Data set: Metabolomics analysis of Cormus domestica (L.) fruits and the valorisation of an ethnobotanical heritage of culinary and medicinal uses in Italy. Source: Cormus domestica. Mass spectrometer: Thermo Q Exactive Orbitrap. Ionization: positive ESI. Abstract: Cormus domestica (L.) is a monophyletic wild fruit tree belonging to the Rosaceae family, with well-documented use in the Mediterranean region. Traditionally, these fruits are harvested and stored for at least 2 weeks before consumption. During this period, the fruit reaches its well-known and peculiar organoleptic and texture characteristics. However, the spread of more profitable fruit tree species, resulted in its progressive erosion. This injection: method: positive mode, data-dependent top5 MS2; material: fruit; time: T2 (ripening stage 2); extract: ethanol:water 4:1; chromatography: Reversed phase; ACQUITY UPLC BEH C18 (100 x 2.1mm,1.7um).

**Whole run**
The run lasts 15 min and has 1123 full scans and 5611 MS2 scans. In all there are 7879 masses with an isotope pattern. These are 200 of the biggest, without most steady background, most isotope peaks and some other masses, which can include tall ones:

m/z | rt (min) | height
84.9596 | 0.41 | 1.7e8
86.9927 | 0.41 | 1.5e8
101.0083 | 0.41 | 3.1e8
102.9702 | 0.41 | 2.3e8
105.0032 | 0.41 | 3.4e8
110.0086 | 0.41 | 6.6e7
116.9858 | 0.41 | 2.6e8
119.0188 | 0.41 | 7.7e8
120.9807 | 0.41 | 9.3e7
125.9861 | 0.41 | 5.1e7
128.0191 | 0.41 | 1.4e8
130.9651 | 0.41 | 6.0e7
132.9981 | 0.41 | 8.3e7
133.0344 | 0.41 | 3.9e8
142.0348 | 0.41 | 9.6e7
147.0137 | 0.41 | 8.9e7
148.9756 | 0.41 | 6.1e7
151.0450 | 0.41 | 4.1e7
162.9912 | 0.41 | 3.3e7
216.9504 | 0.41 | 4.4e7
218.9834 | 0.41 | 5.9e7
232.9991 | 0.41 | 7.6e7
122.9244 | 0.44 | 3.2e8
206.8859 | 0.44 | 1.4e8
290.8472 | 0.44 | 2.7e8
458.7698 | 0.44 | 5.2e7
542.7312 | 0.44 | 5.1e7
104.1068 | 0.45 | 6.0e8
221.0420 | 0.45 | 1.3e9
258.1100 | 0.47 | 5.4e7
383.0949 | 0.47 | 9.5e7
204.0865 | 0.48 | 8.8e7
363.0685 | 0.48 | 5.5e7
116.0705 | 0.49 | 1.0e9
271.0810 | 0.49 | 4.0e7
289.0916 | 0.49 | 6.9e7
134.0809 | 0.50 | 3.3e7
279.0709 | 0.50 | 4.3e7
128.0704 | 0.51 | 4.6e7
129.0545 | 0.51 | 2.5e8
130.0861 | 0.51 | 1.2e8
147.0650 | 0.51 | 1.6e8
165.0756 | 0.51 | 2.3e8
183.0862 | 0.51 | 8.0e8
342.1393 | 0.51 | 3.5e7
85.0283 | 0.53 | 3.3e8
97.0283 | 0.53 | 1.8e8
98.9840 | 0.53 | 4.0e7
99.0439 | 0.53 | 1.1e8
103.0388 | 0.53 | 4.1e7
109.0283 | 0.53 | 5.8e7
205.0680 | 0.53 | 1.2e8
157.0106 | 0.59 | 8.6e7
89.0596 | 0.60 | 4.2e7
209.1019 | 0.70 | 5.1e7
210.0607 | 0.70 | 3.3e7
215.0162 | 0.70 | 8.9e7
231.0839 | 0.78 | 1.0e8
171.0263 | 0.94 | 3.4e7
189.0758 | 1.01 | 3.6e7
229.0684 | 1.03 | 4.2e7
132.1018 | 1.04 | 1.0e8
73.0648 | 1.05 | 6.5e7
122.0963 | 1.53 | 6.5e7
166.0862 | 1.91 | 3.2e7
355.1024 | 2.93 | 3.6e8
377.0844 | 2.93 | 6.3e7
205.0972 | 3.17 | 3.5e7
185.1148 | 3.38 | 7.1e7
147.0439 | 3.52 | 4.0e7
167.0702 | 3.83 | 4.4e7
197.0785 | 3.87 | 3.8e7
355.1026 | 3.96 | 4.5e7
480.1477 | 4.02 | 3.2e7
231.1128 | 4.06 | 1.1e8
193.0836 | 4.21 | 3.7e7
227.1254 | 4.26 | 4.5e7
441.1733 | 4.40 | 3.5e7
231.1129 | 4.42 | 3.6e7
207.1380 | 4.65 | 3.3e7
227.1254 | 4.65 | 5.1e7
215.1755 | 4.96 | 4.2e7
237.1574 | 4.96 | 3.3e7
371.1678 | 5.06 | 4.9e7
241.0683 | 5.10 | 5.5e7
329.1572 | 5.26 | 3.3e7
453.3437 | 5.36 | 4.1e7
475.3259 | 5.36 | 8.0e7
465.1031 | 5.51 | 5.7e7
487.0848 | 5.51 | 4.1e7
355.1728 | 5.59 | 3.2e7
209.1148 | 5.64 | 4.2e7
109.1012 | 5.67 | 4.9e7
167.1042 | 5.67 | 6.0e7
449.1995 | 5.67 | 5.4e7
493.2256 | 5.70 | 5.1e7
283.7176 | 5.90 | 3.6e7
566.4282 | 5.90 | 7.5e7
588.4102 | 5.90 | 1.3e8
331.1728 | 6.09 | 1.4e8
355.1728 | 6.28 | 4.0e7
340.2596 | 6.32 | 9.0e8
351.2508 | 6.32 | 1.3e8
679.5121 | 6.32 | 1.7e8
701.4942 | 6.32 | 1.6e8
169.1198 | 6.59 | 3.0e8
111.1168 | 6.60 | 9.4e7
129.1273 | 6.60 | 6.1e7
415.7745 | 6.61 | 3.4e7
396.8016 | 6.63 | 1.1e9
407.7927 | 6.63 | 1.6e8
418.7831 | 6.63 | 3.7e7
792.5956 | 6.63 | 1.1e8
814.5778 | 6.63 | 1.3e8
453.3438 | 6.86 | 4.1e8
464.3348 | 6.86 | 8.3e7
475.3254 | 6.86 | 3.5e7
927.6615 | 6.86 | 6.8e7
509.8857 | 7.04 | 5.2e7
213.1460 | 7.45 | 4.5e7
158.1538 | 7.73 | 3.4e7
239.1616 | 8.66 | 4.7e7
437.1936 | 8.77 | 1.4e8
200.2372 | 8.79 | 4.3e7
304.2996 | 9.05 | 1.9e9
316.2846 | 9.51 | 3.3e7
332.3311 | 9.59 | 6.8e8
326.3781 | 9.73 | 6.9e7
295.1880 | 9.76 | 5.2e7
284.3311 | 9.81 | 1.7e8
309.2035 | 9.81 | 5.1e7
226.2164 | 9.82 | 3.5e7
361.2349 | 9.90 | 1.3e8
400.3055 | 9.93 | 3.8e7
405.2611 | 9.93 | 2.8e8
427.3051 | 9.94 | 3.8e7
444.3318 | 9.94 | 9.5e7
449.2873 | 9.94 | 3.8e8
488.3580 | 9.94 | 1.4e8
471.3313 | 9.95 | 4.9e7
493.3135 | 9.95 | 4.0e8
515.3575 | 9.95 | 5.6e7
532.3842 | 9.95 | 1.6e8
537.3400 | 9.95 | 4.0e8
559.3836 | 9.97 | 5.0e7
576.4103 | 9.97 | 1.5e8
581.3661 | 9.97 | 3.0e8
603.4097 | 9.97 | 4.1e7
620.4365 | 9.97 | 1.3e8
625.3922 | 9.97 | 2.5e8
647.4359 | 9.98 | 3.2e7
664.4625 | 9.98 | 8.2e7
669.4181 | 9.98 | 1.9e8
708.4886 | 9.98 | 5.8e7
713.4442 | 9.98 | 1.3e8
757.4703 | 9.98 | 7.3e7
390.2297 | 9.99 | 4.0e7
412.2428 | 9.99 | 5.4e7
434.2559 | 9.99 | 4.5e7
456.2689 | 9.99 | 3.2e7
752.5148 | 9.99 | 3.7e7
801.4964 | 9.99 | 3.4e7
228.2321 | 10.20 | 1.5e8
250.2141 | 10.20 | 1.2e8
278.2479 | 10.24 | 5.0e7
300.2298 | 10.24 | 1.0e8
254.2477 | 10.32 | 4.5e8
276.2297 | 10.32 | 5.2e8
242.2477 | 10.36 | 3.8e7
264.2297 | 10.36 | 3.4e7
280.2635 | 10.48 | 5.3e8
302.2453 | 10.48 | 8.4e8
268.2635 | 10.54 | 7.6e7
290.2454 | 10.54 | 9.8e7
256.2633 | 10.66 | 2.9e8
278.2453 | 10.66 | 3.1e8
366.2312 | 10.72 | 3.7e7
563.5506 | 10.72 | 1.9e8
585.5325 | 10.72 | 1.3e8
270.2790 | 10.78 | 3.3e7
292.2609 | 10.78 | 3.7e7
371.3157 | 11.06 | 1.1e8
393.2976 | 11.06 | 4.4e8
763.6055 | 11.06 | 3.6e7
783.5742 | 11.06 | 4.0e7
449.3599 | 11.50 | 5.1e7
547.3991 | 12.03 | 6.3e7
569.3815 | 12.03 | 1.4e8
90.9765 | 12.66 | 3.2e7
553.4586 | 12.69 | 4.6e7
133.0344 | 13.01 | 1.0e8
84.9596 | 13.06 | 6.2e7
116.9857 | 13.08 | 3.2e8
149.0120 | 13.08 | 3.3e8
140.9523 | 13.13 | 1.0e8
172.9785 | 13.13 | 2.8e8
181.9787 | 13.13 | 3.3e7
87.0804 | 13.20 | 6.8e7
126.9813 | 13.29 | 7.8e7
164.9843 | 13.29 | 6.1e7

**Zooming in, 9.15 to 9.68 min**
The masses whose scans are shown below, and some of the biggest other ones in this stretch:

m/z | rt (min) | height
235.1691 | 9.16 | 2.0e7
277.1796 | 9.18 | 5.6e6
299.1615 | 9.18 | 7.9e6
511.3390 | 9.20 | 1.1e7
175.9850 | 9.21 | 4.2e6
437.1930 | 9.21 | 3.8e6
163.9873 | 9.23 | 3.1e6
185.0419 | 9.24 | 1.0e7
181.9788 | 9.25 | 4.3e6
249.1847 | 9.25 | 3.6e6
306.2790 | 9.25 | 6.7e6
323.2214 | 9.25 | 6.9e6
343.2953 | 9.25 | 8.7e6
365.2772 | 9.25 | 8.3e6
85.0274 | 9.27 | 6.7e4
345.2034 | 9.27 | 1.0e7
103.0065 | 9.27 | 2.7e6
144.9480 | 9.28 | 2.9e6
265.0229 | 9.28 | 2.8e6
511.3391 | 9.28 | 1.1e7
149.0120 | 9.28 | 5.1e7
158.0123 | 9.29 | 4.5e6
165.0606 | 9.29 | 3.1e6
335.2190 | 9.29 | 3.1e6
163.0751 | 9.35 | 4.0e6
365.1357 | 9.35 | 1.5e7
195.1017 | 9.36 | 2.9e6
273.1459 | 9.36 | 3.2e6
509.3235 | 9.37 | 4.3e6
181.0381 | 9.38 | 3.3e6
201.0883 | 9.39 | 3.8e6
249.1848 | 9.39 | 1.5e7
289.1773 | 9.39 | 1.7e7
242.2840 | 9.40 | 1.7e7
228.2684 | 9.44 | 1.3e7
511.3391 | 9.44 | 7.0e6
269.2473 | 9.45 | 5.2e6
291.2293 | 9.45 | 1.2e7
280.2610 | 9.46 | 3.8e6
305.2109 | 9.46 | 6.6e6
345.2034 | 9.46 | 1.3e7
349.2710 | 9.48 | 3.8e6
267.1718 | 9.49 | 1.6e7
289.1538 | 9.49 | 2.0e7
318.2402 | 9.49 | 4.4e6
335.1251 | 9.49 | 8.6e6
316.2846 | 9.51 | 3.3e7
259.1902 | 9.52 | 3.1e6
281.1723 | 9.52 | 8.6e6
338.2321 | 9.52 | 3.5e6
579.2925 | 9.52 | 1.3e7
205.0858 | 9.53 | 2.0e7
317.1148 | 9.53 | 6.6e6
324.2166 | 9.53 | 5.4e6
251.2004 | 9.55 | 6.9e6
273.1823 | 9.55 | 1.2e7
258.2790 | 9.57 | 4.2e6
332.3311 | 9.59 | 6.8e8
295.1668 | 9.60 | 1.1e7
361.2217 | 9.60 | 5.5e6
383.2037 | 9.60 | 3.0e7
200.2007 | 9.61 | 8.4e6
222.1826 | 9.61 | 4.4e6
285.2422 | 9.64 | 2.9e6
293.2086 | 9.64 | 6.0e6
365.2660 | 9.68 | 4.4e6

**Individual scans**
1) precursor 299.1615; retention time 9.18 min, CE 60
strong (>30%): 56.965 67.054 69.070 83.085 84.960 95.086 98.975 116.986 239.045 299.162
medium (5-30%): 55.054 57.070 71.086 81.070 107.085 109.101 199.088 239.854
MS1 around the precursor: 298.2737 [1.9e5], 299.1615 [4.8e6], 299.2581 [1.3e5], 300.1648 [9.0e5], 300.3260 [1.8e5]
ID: The ion is C17H24NaO3+. This ion alone may not settle the call. Some main peaks are unassigned, so the spectrum may be mixed.

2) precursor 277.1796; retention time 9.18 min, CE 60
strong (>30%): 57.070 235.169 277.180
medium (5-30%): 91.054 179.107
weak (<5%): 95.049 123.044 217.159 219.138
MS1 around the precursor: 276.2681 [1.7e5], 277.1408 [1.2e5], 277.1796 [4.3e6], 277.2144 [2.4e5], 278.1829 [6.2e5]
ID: [M+H]+ of C17H24O3; a weak lead is (2,6-ditert-butyl-4-formylphenyl) acetate, CC(=O)Oc1c(C(C)(C)C)cc(C=O)cc1C(C)(C)C or something close to it.
Ranked candidates for C17H24O3 [M+H]+:
  (2,6-ditert-butyl-4-formylphenyl) acetate, CC(=O)Oc1c(C(C)(C)C)cc(C=O)cc1C(C)(C)C: 38%
  (2,4-ditert-butyl-6-formylphenyl) acetate, CC(=O)Oc1c(C=O)cc(C(C)(C)C)cc1C(C)(C)C: 5%
  (3,6-ditert-butyl-2-formylphenyl) acetate, CC(=O)Oc1c(C(C)(C)C)ccc(C(C)(C)C)c1C=O: 3%
  CC(=O)OC=C1C=C(C(C)(C)C)C(=O)C(C(C)(C)C)=C1: 3%
  something else: 51%
Fragment ions:
  57.070 C4H9+
  91.054 C7H7+
  179.107 C11H15O2+ (C6H10O lost)
  219.138 C14H19O2+ (C3H6O lost)
  235.169 C15H23O2+ (C2H2O lost)
  277.180 C17H25O3+ (precursor)

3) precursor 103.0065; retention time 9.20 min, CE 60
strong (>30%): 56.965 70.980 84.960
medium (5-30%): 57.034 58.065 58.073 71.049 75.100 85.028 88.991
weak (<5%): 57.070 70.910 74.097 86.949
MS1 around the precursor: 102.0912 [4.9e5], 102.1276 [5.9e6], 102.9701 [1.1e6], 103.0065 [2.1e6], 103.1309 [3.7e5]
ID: Reads as inorganic or metal-containing ion.

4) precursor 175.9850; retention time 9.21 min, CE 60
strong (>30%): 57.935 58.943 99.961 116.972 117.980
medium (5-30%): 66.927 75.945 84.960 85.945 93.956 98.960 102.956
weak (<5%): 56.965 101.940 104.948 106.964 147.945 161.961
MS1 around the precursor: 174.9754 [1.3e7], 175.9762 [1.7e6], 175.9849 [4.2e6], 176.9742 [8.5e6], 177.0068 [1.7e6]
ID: Reads as inorganic or metal-containing ion.

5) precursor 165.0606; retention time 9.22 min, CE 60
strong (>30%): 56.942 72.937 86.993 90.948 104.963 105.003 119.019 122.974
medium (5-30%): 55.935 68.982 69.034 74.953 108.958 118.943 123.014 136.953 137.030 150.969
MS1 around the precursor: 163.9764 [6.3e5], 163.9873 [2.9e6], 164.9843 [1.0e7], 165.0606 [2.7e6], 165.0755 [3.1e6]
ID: Probably not a sample metabolite as such: magnesium adduct ion, MgC4H13O5+. A better scan would help confirm this. The spectrum may be mixed.

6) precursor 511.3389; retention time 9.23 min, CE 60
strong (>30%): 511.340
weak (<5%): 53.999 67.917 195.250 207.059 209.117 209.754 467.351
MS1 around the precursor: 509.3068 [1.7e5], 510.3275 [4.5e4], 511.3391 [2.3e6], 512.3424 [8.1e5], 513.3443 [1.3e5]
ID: Ion formula probably C30H48NaO5+.

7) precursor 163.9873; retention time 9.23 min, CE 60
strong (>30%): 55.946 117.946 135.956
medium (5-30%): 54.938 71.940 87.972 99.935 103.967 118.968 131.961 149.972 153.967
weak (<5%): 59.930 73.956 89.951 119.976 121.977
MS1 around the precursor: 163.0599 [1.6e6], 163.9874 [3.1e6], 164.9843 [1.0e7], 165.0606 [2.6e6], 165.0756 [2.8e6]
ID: Reads as inorganic or metal-containing ion.

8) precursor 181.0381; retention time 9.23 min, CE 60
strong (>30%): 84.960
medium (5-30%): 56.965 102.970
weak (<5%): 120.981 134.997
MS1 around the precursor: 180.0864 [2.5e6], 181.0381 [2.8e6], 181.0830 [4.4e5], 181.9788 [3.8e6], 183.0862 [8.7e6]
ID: Reads as inorganic or metal-containing ion.

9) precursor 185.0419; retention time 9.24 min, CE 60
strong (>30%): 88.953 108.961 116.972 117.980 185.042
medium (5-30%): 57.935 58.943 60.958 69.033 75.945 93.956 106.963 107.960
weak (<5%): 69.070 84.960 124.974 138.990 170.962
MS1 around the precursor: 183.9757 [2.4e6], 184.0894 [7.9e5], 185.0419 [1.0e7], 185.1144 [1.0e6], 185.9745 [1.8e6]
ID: Reads as inorganic or metal-containing ion.

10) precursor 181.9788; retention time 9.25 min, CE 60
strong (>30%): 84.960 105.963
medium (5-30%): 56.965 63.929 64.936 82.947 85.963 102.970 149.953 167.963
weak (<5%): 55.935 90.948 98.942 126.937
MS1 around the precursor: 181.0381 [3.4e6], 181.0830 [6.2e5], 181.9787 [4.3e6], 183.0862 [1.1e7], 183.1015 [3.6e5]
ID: Reads as inorganic or metal-containing ion.

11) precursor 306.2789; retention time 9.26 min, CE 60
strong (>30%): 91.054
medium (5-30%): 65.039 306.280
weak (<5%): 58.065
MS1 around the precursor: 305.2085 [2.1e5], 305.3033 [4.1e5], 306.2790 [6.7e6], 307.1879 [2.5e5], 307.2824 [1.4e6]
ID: C20H36NO+; most likely C20H36NO as [M]+. No structure assigned. Likely class: Benzene and substituted derivatives.
Ranked candidates for C20H36NO [M]+:
  CCCCCCCCCCCC[N+](C)(O)Cc1ccccc1 (in silico): 7%
  C[N+](C)(CCCCCCCCCCCO)Cc1ccccc1 (in silico): 6%
  something else: 87%
Fragment ions:
  65.039 C5H5+
  91.054 C7H7+
  306.280 C20H36NO+ (precursor)

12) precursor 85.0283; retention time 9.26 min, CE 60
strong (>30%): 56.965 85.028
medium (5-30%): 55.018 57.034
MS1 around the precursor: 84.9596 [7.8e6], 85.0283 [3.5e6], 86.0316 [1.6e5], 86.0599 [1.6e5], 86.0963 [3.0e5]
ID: The ion is C4H5O2+. May be an in-source fragment. The spectrum may be mixed.

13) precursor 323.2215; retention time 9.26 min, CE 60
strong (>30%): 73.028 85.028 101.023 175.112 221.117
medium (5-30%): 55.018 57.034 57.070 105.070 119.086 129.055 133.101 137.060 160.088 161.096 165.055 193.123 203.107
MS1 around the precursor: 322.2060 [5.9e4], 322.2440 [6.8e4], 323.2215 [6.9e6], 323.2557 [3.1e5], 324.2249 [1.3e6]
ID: C19H31O4+; most likely C19H30O4 as [M+H]+. No structure assigned.
Fragment ions:
  55.018 C3H3O+
  57.034 C3H5O+
  57.070 C4H9+
  73.028 C3H5O2+
  85.028 C4H5O2+
  101.023 C4H5O3+
  105.070 C8H9+
  119.086 C9H11+
  129.055 C6H9O3+
  133.101 C10H13+
  137.060 C8H9O2+
  160.088 C11H12O+•
  161.096 C11H13O+
  165.055 C9H9O3+
  175.112 C12H15O+
  193.123 C12H17O2+
  221.117 C13H17O3+

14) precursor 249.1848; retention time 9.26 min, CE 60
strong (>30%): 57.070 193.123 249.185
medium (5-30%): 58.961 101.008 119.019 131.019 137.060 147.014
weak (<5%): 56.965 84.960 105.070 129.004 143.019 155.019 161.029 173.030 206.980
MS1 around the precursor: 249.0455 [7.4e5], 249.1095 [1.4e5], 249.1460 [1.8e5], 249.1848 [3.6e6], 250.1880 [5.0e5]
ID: [M+H]+ of C16H24O2; a weak lead is 3',5'-Bis(tert-butyl)-4'-hydroxyacetophenone, CC(=O)c1cc(C(C)(C)C)c(O)c(C(C)(C)C)c1 or something close to it.
Ranked candidates for C16H24O2 [M+H]+:
  3',5'-Bis(tert-butyl)-4'-hydroxyacetophenone, CC(=O)c1cc(C(C)(C)C)c(O)c(C(C)(C)C)c1: 39%
  3,5-ditert-butyl-2-methoxybenzaldehyde, COc1c(C=O)cc(C(C)(C)C)cc1C(C)(C)C: 5%
  something else: 56%
Fragment ions:
  57.070 C4H9+
  105.070 C8H9+
  137.060 C8H9O2+
  193.123 C12H17O2+ (C4H8 lost)
  249.185 C16H25O2+ (precursor)

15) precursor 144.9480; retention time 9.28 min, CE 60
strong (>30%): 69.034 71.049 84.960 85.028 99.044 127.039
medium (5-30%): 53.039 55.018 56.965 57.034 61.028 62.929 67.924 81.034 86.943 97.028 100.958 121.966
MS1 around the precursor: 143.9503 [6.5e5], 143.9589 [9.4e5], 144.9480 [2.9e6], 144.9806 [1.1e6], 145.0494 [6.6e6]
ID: Reads as inorganic or metal-containing ion. The spectrum may be mixed.

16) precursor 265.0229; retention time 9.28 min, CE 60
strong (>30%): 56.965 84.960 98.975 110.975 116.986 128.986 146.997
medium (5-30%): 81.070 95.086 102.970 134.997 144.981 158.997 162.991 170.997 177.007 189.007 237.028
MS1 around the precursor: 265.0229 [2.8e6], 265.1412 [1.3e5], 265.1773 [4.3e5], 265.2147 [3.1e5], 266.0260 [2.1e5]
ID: Probably not a sample metabolite as such: calcium adduct ion, CaC7H13O8+.

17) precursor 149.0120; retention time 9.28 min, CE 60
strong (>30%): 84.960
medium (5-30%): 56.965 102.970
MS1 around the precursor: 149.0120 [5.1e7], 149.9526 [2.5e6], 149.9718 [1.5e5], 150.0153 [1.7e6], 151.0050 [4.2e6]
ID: Probably not a sample metabolite as such: calcium adduct ion, CaC3H9O4+.

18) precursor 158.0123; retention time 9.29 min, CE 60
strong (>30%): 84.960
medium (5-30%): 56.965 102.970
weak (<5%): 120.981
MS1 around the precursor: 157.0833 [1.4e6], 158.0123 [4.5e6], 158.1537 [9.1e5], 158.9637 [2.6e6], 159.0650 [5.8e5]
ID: Probably not a sample metabolite as such: calcium adduct ion, CaC4H8NO3+.

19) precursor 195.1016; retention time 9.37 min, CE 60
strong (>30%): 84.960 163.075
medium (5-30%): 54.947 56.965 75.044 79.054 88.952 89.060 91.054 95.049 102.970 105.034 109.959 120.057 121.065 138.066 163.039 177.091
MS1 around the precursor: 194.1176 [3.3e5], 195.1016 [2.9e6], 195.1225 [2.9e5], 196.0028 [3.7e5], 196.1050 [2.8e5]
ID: C11H15O3+; most likely C11H14O3 as [M+H]+. No structure assigned.
Ranked candidates for C11H14O3 [M+H]+:
  1-[4-(dimethoxymethyl)phenyl]ethanone, COC(OC)c1ccc(C(C)=O)cc1: 17%
  something else: 83%
Fragment ions:
  75.044 C3H7O2+
  79.054 C6H7+
  91.054 C7H7+
  95.049 C6H7O+
  105.034 C7H5O+ (C4H10O2 lost)
  120.057 C8H8O+•
  121.065 C8H9O+ (C3H6O2 lost)
  163.075 C10H11O2+ (CH4O lost)
  177.091 C11H13O2+ (H2O lost)

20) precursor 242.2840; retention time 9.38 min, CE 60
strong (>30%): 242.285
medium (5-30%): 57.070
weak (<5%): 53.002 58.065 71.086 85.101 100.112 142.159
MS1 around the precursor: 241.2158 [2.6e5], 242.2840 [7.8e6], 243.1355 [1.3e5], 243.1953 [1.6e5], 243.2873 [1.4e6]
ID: The ion is C16H36N+.
Fragment ions:
  57.070 C4H9+
  58.065 C3H8N+
  71.086 C5H11+
  85.101 C6H13+
  100.112 C6H14N+
  142.159 C9H20N+
  242.285 C16H36N+ (precursor)

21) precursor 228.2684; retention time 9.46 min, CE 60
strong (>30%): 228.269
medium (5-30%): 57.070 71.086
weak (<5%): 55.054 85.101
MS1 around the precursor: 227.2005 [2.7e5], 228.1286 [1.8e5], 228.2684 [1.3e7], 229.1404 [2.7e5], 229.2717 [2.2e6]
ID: The ion is C15H34N+. Likely class: Organonitrogen compounds.
Fragment ions:
  57.070 C4H9+
  71.086 C5H11+
  85.101 C6H13+
  228.269 C15H34N+ (precursor)

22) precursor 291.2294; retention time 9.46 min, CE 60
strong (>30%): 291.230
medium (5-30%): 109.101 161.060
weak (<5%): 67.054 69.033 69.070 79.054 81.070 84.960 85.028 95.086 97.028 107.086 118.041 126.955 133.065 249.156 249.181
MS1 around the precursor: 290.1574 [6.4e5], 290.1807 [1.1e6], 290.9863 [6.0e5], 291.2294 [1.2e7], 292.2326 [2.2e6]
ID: The ion is C17H32NaO2+. This ion alone may not settle the call.
Fragment ions:
  67.054 C5H7+
  69.033 C4H5O+
  69.070 C5H9+
  79.054 C6H7+
  81.070 C6H9+
  85.028 C4H5O2+
  95.086 C7H11+
  107.086 C8H11+
  109.101 C8H13+
  291.230 C17H32NaO2+ (precursor)

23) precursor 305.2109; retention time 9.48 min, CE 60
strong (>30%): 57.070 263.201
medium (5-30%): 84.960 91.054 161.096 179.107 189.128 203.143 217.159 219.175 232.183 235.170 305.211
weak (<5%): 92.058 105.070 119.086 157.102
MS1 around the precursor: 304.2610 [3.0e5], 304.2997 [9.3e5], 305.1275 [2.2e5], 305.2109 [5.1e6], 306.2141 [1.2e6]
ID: The ion is C19H29O3+.
Fragment ions:
  57.070 C4H9+
  91.054 C7H7+
  161.096 C11H13O+
  179.107 C11H15O2+
  189.128 C13H17O+
  203.143 C14H19O+
  217.159 C15H21O+ (C4H8O2 lost)
  219.175 C15H23O+ (C4H6O2 lost)
  235.170 C15H23O2+ (C4H6O lost)
  263.201 C17H27O2+ (C2H2O lost)
  305.211 C19H29O3+ (precursor)

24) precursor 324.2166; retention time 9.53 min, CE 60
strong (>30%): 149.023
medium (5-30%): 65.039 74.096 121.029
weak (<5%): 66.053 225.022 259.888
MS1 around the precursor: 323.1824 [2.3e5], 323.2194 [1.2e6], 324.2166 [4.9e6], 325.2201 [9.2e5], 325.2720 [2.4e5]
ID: The ion is C18H30NO4+. Likely class: Benzene and substituted derivatives.
Fragment ions:
  65.039 C5H5+
  74.096 C4H12N+
  121.029 C7H5O2+
  149.023 C8H5O3+

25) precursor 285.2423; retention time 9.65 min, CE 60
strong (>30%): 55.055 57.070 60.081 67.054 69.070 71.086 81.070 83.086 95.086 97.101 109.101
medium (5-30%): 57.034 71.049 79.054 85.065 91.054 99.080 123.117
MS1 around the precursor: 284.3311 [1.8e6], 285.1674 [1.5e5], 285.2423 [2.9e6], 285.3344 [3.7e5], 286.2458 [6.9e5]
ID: The ion is C17H33O3+.
Fragment ions:
  55.055 C4H7+
  57.034 C3H5O+
  57.070 C4H9+
  67.054 C5H7+
  69.070 C5H9+
  71.049 C4H7O+
  71.086 C5H11+
  79.054 C6H7+
  81.070 C6H9+
  83.086 C6H11+
  85.065 C5H9O+
  91.054 C7H7+
  95.086 C7H11+
  97.101 C7H13+
  99.080 C6H11O+
  109.101 C8H13+
  123.117 C9H15+

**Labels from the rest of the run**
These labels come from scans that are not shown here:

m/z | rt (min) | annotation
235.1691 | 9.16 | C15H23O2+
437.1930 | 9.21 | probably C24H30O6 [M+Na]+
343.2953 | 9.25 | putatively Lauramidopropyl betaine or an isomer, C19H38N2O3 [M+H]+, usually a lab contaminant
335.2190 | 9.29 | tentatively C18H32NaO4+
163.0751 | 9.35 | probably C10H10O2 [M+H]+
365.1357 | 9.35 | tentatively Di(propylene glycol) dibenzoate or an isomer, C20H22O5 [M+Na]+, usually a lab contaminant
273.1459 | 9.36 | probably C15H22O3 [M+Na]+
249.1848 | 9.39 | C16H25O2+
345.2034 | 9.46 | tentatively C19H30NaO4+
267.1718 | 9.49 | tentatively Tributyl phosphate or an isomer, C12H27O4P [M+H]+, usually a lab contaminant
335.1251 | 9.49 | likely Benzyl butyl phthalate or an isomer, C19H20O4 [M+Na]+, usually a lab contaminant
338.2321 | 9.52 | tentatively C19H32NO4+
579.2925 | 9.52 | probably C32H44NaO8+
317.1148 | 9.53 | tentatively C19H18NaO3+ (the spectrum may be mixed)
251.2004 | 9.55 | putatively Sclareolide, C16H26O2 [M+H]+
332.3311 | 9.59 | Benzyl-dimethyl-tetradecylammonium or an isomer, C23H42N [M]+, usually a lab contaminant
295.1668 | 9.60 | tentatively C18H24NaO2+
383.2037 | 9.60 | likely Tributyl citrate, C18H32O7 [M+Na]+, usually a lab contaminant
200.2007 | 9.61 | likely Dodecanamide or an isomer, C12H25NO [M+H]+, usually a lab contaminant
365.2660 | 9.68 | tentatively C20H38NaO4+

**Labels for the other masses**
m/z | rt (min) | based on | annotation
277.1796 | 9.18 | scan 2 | tentatively (2,6-ditert-butyl-4-formylphenyl) acetate or an isomer, C17H24O3 [M+H]+, usually a lab contaminant
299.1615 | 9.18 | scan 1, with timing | probably [M+Na]+ of the molecule that gives 277.1796 (tentatively (2,6-ditert-butyl-4-formylphenyl) acetate or an isomer), usually a lab contaminant
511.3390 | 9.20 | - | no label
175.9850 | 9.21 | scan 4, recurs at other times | probably an inorganic or metal-containing ion (perhaps background, or a peak's tail)
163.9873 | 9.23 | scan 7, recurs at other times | probably an inorganic or metal-containing ion (perhaps background, or a peak's tail)
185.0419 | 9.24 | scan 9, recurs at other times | probably an inorganic or metal-containing ion (perhaps background, or a peak's tail)
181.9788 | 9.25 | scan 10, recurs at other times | probably an inorganic or metal-containing ion (perhaps background, or a peak's tail)
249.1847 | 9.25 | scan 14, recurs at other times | tentatively 3',5'-Bis(tert-butyl)-4'-hydroxyacetophenone or an isomer, C16H24O2 [M+H]+, usually a lab contaminant (perhaps background, or a peak's tail)
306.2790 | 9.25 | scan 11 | probably C20H36NO [M]+
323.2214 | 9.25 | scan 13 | probably C19H30O4 [M+H]+
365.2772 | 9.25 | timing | probably [M+Na]+ of the molecule that gives 343.2953 (putatively Lauramidopropyl betaine or an isomer), usually a lab contaminant
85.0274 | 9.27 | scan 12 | probably C4H5O2+ (the spectrum may be mixed)
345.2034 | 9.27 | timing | probably [M+Na]+ of the molecule that gives 323.2214 (C19H30O4)
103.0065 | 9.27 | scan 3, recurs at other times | probably an inorganic or metal-containing ion (perhaps background, or a peak's tail)
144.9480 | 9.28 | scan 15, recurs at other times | probably an inorganic or metal-containing ion (perhaps background, or a peak's tail)
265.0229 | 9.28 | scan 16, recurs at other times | probably a calcium adduct ion (perhaps background, or a peak's tail)
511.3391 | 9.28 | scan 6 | tentatively C30H48NaO5+
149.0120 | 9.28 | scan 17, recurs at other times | probably a calcium adduct ion (perhaps background, or a peak's tail)
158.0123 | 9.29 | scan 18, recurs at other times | probably a calcium adduct ion (perhaps background, or a peak's tail)
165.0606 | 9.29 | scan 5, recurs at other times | probably a magnesium adduct ion (perhaps background, or a peak's tail)
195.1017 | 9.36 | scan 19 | probably C11H14O3 [M+H]+
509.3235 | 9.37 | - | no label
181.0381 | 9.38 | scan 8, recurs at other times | probably an inorganic or metal-containing ion (perhaps background, or a peak's tail)
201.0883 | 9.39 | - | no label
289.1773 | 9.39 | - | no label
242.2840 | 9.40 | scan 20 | C16H36N+
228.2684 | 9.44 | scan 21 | C15H34N+
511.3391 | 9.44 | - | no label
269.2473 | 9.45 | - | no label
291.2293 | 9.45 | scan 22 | probably C17H32NaO2+
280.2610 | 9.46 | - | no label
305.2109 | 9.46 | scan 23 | C19H29O3+
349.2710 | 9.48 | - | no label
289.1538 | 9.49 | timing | probably [M+Na]+ of the molecule that gives 267.1718 (tentatively Tributyl phosphate or an isomer), usually a lab contaminant
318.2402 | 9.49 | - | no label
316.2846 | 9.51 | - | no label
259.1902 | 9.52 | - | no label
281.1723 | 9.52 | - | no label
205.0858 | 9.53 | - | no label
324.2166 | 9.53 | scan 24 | C18H30NO4+
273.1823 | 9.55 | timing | probably [M+Na]+ of the molecule that gives 251.2004 (putatively Sclareolide)
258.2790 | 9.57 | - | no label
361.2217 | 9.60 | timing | probably [M+H]+ of the molecule that gives 383.2037 (likely Tributyl citrate), usually a lab contaminant
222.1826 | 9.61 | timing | probably [M+Na]+ of the molecule that gives 200.2007 (likely Dodecanamide or an isomer), usually a lab contaminant
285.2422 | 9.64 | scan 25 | C17H33O3+
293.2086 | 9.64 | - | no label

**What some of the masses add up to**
- At 9.18 min, 2 masses probably come from one molecule, tentatively (2,6-ditert-butyl-4-formylphenyl) acetate or an isomer (C17H24O3), usually a lab contaminant: 277.1796 [M+H]+ and 299.1615 [M+Na]+.
- At 9.25 min, 2 masses probably come from one molecule, putatively Lauramidopropyl betaine or an isomer (C19H38N2O3), usually a lab contaminant: 343.2953 [M+H]+ and 365.2772 [M+Na]+.
- At 9.25 min, 2 masses probably come from one molecule, C19H30O4: 323.2214 [M+H]+ and 345.2034 [M+Na]+.
- At 9.49 min, 2 masses probably come from one molecule, tentatively Tributyl phosphate or an isomer (C12H27O4P), usually a lab contaminant: 267.1718 [M+H]+ and 289.1538 [M+Na]+.
- At 9.55 min, 2 masses probably come from one molecule, putatively Sclareolide (C16H26O2): 251.2004 [M+H]+ and 273.1823 [M+Na]+.
- At 9.60 min, 2 masses probably come from one molecule, likely Tributyl citrate (C18H32O7), usually a lab contaminant: 383.2037 [M+Na]+ and 361.2217 [M+H]+.
- At 9.61 min, 2 masses probably come from one molecule, likely Dodecanamide or an isomer (C12H25NO), usually a lab contaminant: 200.2007 [M+H]+ and 222.1826 [M+Na]+.